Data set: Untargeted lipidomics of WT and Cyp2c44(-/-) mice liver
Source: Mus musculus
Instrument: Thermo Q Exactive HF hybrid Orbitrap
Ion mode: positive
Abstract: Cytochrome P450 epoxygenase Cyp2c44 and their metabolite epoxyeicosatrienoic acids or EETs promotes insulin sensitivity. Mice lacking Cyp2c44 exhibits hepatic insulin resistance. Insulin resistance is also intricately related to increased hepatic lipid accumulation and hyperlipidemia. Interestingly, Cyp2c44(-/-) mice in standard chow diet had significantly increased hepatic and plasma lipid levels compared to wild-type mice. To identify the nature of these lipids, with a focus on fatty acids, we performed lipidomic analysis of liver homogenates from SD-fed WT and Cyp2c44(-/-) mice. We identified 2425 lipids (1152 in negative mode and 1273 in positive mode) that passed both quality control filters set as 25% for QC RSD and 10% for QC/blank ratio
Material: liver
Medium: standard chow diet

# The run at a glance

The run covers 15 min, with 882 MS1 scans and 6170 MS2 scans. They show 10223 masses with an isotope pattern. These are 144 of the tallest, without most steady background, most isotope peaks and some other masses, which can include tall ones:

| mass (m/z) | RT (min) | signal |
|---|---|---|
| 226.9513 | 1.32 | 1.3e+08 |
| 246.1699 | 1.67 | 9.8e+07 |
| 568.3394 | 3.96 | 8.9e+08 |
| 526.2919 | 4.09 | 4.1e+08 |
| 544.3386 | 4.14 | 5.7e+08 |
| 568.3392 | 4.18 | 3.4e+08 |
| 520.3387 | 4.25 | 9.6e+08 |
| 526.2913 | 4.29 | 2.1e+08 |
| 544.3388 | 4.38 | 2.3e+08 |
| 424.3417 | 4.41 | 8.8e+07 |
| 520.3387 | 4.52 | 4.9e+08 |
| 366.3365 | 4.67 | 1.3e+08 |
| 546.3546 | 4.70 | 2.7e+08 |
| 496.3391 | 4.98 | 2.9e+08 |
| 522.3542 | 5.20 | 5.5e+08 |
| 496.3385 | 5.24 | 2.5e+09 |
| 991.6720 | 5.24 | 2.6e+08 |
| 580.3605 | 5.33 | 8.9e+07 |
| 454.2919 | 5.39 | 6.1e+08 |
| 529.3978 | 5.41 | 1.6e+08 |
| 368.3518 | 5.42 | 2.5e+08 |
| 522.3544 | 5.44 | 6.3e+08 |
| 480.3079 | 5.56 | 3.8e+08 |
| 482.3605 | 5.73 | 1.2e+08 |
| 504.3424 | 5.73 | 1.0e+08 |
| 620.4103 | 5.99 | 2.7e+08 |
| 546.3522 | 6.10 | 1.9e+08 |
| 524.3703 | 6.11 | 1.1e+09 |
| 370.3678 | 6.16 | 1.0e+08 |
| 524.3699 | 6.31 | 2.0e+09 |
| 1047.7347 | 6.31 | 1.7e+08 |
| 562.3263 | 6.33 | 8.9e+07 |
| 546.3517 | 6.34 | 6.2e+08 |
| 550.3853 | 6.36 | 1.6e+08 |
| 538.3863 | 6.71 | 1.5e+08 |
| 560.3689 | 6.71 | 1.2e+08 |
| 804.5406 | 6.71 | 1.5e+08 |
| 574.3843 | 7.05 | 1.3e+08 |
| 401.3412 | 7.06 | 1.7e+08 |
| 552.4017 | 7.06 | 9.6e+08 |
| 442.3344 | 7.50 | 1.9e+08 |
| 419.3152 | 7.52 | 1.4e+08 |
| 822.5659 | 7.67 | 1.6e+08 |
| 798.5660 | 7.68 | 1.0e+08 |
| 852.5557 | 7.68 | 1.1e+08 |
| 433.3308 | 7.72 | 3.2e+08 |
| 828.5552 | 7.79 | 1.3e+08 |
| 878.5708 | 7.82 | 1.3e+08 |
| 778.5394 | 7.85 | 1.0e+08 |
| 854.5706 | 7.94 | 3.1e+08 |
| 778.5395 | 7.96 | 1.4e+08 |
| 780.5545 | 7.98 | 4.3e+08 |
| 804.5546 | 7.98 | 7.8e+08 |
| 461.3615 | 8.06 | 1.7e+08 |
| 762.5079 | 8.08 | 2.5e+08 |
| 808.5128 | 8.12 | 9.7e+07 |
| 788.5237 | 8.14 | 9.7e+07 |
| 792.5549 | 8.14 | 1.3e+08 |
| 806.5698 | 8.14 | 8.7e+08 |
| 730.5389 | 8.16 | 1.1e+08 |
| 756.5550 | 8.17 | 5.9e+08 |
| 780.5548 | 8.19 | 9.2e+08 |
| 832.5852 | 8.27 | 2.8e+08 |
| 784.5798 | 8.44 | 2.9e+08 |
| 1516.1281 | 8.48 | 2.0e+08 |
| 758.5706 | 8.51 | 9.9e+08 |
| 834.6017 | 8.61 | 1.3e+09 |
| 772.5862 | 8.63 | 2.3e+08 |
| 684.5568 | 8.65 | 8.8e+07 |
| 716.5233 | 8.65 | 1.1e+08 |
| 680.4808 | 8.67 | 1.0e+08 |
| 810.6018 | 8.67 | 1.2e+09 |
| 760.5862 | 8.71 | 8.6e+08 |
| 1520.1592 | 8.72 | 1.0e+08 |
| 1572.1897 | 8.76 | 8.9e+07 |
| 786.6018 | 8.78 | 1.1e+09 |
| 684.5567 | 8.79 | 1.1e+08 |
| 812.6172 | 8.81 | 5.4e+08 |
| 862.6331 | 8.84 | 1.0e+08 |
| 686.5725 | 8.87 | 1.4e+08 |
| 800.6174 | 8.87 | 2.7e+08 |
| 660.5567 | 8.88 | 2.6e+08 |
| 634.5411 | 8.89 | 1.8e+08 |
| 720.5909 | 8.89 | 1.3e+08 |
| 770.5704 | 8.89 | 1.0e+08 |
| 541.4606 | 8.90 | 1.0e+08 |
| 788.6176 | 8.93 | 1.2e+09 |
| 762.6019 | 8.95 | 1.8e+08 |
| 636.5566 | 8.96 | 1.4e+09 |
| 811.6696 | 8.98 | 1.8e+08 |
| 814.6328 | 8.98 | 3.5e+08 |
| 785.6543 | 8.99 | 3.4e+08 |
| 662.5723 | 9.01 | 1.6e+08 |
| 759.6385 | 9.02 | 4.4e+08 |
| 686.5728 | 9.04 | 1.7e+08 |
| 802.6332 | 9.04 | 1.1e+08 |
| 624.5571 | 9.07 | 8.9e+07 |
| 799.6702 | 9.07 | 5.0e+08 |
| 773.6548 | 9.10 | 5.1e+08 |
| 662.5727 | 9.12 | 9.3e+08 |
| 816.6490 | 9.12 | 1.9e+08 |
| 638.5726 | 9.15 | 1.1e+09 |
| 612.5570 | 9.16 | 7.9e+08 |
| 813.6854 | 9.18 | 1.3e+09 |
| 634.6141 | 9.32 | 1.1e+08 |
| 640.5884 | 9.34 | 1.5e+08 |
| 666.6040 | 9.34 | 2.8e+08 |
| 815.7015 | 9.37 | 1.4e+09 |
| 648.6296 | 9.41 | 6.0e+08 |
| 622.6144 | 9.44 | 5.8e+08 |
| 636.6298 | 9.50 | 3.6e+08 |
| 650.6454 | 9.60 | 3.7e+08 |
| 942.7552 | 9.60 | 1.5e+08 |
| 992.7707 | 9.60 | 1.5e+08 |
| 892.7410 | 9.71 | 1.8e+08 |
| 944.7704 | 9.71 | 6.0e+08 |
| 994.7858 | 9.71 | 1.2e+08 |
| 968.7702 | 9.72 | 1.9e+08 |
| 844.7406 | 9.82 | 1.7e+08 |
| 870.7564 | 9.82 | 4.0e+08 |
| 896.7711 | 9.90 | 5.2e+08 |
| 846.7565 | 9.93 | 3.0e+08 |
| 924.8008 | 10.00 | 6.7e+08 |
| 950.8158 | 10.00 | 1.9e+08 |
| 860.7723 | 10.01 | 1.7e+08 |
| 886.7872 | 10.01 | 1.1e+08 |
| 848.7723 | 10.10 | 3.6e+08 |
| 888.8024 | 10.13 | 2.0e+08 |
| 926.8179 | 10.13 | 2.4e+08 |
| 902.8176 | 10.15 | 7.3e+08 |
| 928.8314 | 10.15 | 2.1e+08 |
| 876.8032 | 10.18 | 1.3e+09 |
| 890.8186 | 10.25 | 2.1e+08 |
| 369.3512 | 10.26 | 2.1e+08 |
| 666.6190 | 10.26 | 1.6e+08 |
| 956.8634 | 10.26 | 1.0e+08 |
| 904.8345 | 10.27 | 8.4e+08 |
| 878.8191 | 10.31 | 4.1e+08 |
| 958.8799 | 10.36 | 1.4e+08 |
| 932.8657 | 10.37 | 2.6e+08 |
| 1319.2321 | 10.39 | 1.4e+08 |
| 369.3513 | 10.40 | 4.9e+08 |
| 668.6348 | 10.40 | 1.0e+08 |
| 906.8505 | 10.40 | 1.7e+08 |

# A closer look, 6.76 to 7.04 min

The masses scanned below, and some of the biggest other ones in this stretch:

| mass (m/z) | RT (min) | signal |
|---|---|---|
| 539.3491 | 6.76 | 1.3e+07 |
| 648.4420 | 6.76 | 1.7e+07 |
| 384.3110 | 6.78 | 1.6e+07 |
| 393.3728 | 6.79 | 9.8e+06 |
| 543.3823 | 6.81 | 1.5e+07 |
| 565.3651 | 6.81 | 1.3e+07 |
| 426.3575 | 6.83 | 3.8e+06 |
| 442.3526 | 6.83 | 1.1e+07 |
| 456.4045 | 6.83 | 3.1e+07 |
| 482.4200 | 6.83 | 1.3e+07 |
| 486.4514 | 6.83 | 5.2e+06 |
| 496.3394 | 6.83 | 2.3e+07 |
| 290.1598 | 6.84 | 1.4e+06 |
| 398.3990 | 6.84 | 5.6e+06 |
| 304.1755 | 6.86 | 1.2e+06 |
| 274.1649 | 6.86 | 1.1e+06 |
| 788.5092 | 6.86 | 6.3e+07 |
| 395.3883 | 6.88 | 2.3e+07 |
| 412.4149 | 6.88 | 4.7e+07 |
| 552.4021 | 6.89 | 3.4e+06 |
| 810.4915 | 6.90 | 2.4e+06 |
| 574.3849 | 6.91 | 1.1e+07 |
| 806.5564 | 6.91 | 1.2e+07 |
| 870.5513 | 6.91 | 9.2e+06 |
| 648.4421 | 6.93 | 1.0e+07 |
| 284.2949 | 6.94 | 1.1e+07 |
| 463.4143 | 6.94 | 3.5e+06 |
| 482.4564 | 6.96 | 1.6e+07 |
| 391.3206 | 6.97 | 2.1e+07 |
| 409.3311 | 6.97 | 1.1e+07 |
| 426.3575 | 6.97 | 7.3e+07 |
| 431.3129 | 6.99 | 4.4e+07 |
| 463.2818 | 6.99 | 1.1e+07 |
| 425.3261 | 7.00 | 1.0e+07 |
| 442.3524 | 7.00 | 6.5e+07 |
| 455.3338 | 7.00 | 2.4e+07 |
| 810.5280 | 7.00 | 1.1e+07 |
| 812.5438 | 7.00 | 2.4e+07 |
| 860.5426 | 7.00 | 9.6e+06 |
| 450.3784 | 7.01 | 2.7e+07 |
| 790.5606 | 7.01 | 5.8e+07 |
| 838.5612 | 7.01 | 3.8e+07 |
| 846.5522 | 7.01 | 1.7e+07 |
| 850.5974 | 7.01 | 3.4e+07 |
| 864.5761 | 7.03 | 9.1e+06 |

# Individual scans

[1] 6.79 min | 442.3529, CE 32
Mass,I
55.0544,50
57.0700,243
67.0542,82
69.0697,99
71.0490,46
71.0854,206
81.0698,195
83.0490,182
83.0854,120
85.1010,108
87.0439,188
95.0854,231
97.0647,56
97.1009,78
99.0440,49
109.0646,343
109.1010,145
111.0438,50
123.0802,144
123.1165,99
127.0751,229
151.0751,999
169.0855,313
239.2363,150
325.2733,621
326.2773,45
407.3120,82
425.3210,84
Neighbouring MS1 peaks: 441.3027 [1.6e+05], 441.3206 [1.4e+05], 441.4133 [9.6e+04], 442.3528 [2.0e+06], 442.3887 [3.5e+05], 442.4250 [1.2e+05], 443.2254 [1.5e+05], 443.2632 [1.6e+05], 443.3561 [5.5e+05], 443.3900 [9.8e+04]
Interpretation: Ion C25H48NO5+, likely [M+NH4]+ of C25H44O5; structure open. Confidence 0.98.

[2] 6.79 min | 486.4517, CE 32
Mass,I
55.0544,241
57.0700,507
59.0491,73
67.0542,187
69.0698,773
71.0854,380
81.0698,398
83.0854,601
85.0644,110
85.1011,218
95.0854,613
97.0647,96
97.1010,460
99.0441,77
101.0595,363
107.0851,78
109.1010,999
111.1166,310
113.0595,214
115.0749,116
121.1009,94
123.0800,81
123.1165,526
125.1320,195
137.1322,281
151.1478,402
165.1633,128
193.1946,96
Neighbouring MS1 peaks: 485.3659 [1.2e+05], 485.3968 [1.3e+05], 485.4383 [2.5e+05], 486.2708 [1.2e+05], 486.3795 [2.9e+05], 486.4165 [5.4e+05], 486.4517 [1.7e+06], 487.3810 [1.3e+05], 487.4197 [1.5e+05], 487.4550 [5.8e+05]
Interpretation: Ion formula probably C29H60NO4+. Another ion of the same compound would help confirm this. Confidence 0.59.

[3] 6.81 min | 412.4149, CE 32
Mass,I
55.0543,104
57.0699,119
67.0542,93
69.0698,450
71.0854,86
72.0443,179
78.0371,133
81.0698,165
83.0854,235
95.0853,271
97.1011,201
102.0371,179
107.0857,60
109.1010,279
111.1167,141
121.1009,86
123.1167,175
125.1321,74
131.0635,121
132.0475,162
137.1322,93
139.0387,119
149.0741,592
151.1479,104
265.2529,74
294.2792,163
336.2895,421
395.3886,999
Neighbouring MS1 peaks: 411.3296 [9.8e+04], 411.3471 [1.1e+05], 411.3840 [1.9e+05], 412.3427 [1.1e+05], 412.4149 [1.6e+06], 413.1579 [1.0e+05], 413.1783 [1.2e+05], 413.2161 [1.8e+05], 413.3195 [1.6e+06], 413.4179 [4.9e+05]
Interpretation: Ion C26H54NO2+, likely [M+NH4]+ of C26H50O2; structure open. Confidence 0.90.

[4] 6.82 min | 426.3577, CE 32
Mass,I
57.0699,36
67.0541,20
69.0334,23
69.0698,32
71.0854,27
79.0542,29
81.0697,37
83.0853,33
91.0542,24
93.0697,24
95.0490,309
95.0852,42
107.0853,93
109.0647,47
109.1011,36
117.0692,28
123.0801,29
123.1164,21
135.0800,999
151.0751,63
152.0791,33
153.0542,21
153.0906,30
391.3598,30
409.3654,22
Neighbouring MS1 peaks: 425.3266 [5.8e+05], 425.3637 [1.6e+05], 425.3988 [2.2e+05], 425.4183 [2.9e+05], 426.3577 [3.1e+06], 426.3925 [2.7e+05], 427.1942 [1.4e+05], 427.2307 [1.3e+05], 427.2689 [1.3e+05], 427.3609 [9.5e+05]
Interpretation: Ion C25H48NO4+, likely [M+NH4]+ of C25H44O4; structure open. Confidence 0.92.

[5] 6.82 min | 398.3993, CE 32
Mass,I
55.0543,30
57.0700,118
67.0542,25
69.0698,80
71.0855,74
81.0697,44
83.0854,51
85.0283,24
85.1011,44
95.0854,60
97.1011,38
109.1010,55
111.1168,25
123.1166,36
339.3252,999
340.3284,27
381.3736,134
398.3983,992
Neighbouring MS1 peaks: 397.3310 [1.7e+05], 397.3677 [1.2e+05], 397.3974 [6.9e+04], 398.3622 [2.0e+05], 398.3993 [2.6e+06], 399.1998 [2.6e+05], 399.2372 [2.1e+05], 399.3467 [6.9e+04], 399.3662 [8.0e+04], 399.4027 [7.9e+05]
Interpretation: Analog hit: Arachidoyl Ethanolamide | CCCCCCCCCCCCCCCCCCCC(=O)NCCO | [M+H]+ | delta +42.0470 | +C3H6. (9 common, 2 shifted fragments) Formula C25H51NO2, [M+H]+. The scaffold is a hypothesis.

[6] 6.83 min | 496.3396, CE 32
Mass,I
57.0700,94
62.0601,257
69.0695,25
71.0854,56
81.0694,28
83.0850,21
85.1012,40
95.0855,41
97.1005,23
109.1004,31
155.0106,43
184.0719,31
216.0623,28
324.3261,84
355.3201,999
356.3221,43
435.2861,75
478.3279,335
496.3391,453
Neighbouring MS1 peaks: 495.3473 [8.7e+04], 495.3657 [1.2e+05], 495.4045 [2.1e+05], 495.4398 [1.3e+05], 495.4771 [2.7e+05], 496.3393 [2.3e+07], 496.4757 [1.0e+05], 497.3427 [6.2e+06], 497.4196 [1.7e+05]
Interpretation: [M+H]+ of LPE 19:0, C24H50NO7P (rule-based lipid annotation).

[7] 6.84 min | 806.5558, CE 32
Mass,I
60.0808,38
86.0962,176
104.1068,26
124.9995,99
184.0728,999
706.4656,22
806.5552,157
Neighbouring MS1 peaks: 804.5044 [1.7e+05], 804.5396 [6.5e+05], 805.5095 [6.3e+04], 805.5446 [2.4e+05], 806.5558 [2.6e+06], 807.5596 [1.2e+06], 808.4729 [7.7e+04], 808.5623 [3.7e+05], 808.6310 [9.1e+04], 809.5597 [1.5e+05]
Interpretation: Composition C42H81NO11P+; not identified further. Confidence 0.96. Class: Glycerophospholipids.

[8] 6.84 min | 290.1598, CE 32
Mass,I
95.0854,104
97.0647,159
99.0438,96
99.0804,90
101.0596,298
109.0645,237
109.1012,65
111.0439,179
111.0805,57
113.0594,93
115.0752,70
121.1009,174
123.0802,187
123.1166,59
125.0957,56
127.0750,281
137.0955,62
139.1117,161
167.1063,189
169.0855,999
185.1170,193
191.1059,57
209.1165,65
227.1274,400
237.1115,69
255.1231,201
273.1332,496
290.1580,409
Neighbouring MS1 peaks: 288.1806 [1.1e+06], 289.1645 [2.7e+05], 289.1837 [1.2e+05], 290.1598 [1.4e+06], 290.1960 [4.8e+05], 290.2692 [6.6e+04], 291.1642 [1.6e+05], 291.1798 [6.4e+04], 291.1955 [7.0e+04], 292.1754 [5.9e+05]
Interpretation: Composition C13H24NO6+; not identified further. Confidence 0.98.

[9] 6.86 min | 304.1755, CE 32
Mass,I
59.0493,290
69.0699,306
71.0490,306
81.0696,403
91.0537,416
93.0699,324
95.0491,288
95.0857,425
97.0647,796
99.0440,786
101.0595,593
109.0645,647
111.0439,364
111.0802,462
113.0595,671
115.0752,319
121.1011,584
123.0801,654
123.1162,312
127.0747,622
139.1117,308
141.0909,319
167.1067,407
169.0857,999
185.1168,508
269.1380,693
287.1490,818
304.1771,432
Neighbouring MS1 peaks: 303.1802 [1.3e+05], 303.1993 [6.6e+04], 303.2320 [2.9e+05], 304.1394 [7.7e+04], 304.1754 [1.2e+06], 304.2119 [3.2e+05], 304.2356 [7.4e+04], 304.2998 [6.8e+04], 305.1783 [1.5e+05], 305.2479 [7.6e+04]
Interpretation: Ion C14H26NO6+, likely [M+NH4]+ of C14H22O6; structure open. Confidence 0.96.

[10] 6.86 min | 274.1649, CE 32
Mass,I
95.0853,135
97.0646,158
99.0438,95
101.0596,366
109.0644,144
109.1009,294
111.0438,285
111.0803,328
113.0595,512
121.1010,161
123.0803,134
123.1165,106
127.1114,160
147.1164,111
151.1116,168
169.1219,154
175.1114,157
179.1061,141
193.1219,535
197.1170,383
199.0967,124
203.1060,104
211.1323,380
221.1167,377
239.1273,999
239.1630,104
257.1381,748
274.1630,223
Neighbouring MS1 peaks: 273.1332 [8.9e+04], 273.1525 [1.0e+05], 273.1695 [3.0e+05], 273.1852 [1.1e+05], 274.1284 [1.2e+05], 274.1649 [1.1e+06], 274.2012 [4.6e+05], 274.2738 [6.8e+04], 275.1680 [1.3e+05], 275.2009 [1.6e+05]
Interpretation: Composition C13H24NO5+; not identified further. Confidence 1.00.

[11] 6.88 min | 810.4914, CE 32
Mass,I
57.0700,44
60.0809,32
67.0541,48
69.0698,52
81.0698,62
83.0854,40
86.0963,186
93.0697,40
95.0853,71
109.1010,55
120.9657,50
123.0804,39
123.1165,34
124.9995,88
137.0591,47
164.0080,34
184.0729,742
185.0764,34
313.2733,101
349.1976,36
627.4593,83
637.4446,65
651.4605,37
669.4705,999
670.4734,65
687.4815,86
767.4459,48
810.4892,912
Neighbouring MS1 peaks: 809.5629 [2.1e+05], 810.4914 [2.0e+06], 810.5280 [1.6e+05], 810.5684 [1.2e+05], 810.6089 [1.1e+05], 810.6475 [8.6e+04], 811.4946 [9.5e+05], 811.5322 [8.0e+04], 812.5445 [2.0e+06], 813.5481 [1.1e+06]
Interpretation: Ion formula probably C41H74NNaO11P+. Another ion of the same compound would help confirm this. Confidence 0.68.

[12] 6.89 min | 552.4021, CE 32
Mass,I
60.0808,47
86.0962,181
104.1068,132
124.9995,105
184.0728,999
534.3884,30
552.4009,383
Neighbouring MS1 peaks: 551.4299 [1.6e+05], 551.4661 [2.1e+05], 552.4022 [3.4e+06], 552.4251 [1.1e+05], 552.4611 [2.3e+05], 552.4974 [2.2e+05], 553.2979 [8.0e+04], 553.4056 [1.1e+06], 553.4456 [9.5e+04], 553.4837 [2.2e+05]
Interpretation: lysophosphatidylcholine; LPC 20:0; C28H58NO7P; [M+H]+.

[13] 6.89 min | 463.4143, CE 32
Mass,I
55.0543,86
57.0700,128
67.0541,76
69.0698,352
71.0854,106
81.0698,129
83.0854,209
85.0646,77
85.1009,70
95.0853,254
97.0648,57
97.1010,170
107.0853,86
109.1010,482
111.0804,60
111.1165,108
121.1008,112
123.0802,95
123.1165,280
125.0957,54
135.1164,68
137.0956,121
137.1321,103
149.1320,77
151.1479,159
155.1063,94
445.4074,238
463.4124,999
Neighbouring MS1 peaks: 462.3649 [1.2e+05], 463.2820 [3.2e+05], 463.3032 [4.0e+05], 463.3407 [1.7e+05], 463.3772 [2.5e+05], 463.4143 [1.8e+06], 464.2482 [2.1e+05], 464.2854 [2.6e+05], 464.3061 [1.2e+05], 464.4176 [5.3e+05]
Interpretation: Ion formula probably C30H55O3+. Confidence 0.88.

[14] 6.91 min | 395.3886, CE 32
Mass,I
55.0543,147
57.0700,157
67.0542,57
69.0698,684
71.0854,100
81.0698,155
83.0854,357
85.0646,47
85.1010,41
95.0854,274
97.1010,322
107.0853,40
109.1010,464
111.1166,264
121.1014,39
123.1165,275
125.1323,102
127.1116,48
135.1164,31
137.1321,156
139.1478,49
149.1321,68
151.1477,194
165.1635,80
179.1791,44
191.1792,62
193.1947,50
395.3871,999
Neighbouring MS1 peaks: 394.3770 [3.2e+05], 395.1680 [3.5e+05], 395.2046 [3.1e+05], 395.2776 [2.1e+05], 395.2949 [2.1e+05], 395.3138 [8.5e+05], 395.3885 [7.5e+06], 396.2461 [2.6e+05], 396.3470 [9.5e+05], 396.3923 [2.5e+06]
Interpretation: Appears at about the same time as scan 3, and the two masses fit one molecule, C26H50O2, as [M+NH4]+ there and [M+H]+ here. The ion is then C26H51O2+.

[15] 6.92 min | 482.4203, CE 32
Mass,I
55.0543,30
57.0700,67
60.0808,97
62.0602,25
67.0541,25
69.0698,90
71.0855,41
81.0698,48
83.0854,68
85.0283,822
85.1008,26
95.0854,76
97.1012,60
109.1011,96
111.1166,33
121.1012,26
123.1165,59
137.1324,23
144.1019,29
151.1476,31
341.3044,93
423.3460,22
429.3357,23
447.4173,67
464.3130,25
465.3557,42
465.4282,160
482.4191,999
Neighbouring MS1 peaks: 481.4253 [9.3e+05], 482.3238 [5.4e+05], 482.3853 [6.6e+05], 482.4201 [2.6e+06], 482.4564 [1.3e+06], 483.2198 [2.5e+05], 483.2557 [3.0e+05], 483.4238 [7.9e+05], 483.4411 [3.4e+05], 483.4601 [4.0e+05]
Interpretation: Composition C29H56NO4+; not identified further. Confidence 0.98. Class: Fatty Acyls.

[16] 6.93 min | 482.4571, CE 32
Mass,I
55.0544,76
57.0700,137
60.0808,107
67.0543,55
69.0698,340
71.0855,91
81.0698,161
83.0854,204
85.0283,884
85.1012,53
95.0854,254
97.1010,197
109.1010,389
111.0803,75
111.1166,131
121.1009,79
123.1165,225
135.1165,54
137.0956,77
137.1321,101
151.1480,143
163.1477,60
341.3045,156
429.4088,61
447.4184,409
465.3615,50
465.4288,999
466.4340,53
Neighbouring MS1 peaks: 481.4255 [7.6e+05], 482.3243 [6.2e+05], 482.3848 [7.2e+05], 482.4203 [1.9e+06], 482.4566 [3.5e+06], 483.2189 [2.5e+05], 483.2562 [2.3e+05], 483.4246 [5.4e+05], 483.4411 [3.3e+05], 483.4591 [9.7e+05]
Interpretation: Composition C30H60NO3+; not identified further. Confidence 0.96.

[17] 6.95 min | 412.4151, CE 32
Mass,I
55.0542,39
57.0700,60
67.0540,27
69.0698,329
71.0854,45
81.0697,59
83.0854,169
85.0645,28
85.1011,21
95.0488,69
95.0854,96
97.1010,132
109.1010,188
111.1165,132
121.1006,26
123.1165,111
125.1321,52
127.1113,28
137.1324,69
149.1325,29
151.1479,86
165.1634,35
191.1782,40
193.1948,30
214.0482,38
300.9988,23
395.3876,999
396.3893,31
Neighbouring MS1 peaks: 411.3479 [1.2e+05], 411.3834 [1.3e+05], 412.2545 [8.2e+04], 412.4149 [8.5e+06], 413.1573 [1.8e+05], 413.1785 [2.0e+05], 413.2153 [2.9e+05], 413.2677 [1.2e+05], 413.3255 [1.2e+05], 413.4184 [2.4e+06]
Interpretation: Ion C26H54NO2+, likely [M+NH4]+ of C26H50O2; structure open. Confidence 0.95.

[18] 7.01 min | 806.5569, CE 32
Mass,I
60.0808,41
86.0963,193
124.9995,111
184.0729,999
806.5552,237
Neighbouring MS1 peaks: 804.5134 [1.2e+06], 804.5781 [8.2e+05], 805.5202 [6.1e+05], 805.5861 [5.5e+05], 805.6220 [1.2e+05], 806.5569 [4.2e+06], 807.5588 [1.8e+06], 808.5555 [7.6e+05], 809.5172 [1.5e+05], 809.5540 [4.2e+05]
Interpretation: Composition C42H81NO11P+; not identified further. Confidence 0.96. Class: Glycerophospholipids.

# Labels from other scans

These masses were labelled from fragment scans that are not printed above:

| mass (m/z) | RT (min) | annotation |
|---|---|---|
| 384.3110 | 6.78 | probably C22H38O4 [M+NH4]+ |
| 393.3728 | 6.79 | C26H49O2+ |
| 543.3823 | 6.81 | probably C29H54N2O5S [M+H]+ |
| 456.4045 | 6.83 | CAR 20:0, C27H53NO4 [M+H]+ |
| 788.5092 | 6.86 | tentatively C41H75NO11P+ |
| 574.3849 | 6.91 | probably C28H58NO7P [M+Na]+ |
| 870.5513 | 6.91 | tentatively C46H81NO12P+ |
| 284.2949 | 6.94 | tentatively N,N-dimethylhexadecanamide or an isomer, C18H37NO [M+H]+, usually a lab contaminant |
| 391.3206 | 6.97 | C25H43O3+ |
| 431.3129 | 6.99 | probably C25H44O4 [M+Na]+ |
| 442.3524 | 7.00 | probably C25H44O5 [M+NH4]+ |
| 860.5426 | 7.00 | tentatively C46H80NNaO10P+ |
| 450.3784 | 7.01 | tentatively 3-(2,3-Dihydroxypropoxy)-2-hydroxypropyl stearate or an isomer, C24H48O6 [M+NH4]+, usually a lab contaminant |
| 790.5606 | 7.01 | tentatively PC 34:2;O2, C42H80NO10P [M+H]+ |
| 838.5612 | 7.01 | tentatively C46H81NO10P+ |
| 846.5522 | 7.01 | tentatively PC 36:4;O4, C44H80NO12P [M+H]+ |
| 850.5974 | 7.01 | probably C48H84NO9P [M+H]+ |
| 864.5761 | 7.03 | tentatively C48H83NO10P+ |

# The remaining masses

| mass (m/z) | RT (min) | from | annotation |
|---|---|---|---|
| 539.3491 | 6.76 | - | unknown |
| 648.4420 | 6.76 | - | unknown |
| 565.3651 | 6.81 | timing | probably [M+Na]+ of the molecule that gives 543.3823 (C29H54N2O5S) |
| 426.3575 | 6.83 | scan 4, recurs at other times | probably C25H44O4 [M+NH4]+ (perhaps background, or a peak's tail) |
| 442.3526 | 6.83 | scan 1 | probably C25H44O5 [M+NH4]+ |
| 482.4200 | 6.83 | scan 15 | C29H56NO4+ |
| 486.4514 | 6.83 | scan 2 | tentatively C29H60NO4+ |
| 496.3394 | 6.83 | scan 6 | LPE 19:0, C24H50NO7P [M+H]+ |
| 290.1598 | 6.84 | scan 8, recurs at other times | C13H24NO6+ (perhaps background, or a peak's tail) |
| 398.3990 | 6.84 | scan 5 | probably C25H51NO2 [M+H]+ |
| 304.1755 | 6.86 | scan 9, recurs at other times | probably C14H22O6 [M+NH4]+ (perhaps background, or a peak's tail) |
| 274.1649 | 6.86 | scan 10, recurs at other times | C13H24NO5+ (perhaps background, or a peak's tail) |
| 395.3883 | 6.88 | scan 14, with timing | probably [M+H]+ of the molecule that gives 412.4149 (C26H50O2) |
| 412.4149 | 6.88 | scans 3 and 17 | probably C26H50O2 [M+NH4]+ |
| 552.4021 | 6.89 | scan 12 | LPC 20:0, C28H58NO7P [M+H]+ |
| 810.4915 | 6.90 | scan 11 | tentatively C41H74NNaO11P+ |
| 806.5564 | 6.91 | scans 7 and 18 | C42H81NO11P+ |
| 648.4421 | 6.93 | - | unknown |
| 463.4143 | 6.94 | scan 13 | tentatively C30H55O3+ |
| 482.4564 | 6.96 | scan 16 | C30H60NO3+ |
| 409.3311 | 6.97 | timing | probably [M+H]+ of the molecule that gives 431.3129 (C25H44O4) |
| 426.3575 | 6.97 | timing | probably [M+NH4]+ of the molecule that gives 431.3129 (C25H44O4) |
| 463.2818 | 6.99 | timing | probably [M+K]+ of the molecule that gives 442.3524 (C25H44O5) |
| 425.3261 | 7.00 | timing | probably [M+H]+ of the molecule that gives 442.3524 (C25H44O5) |
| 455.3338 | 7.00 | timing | probably [M+Na]+ of the molecule that gives 450.3784 (C24H48O6), usually a lab contaminant |
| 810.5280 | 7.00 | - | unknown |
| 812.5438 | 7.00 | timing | probably [M+Na]+ of the molecule that gives 790.5606 (tentatively PC 34:2;O2) |

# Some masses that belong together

- At 6.81 min, 2 masses probably come from one molecule, C29H54N2O5S: 543.3823 [M+H]+ and 565.3651 [M+Na]+.
- At 6.88 min, 2 masses probably come from one molecule, C26H50O2: 412.4149 [M+NH4]+ and 395.3883 [M+H]+.
- At 6.99 min, 3 masses probably come from one molecule, C25H44O4: 431.3129 [M+Na]+, 409.3311 [M+H]+ and 426.3575 [M+NH4]+.
- At 7.00 min, 3 masses probably come from one molecule, C25H44O5: 442.3524 [M+NH4]+, 425.3261 [M+H]+ and 463.2818 [M+K]+.
- At 7.01 min, 2 masses probably come from one molecule, tentatively PC 34:2;O2 (C42H80NO10P): 790.5606 [M+H]+ and 812.5438 [M+Na]+.
- At 7.01 min, 2 masses probably come from one molecule, tentatively 3-(2,3-Dihydroxypropoxy)-2-hydroxypropyl stearate or an isomer (C24H48O6), usually a lab contaminant: 450.3784 [M+NH4]+ and 455.3338 [M+Na]+.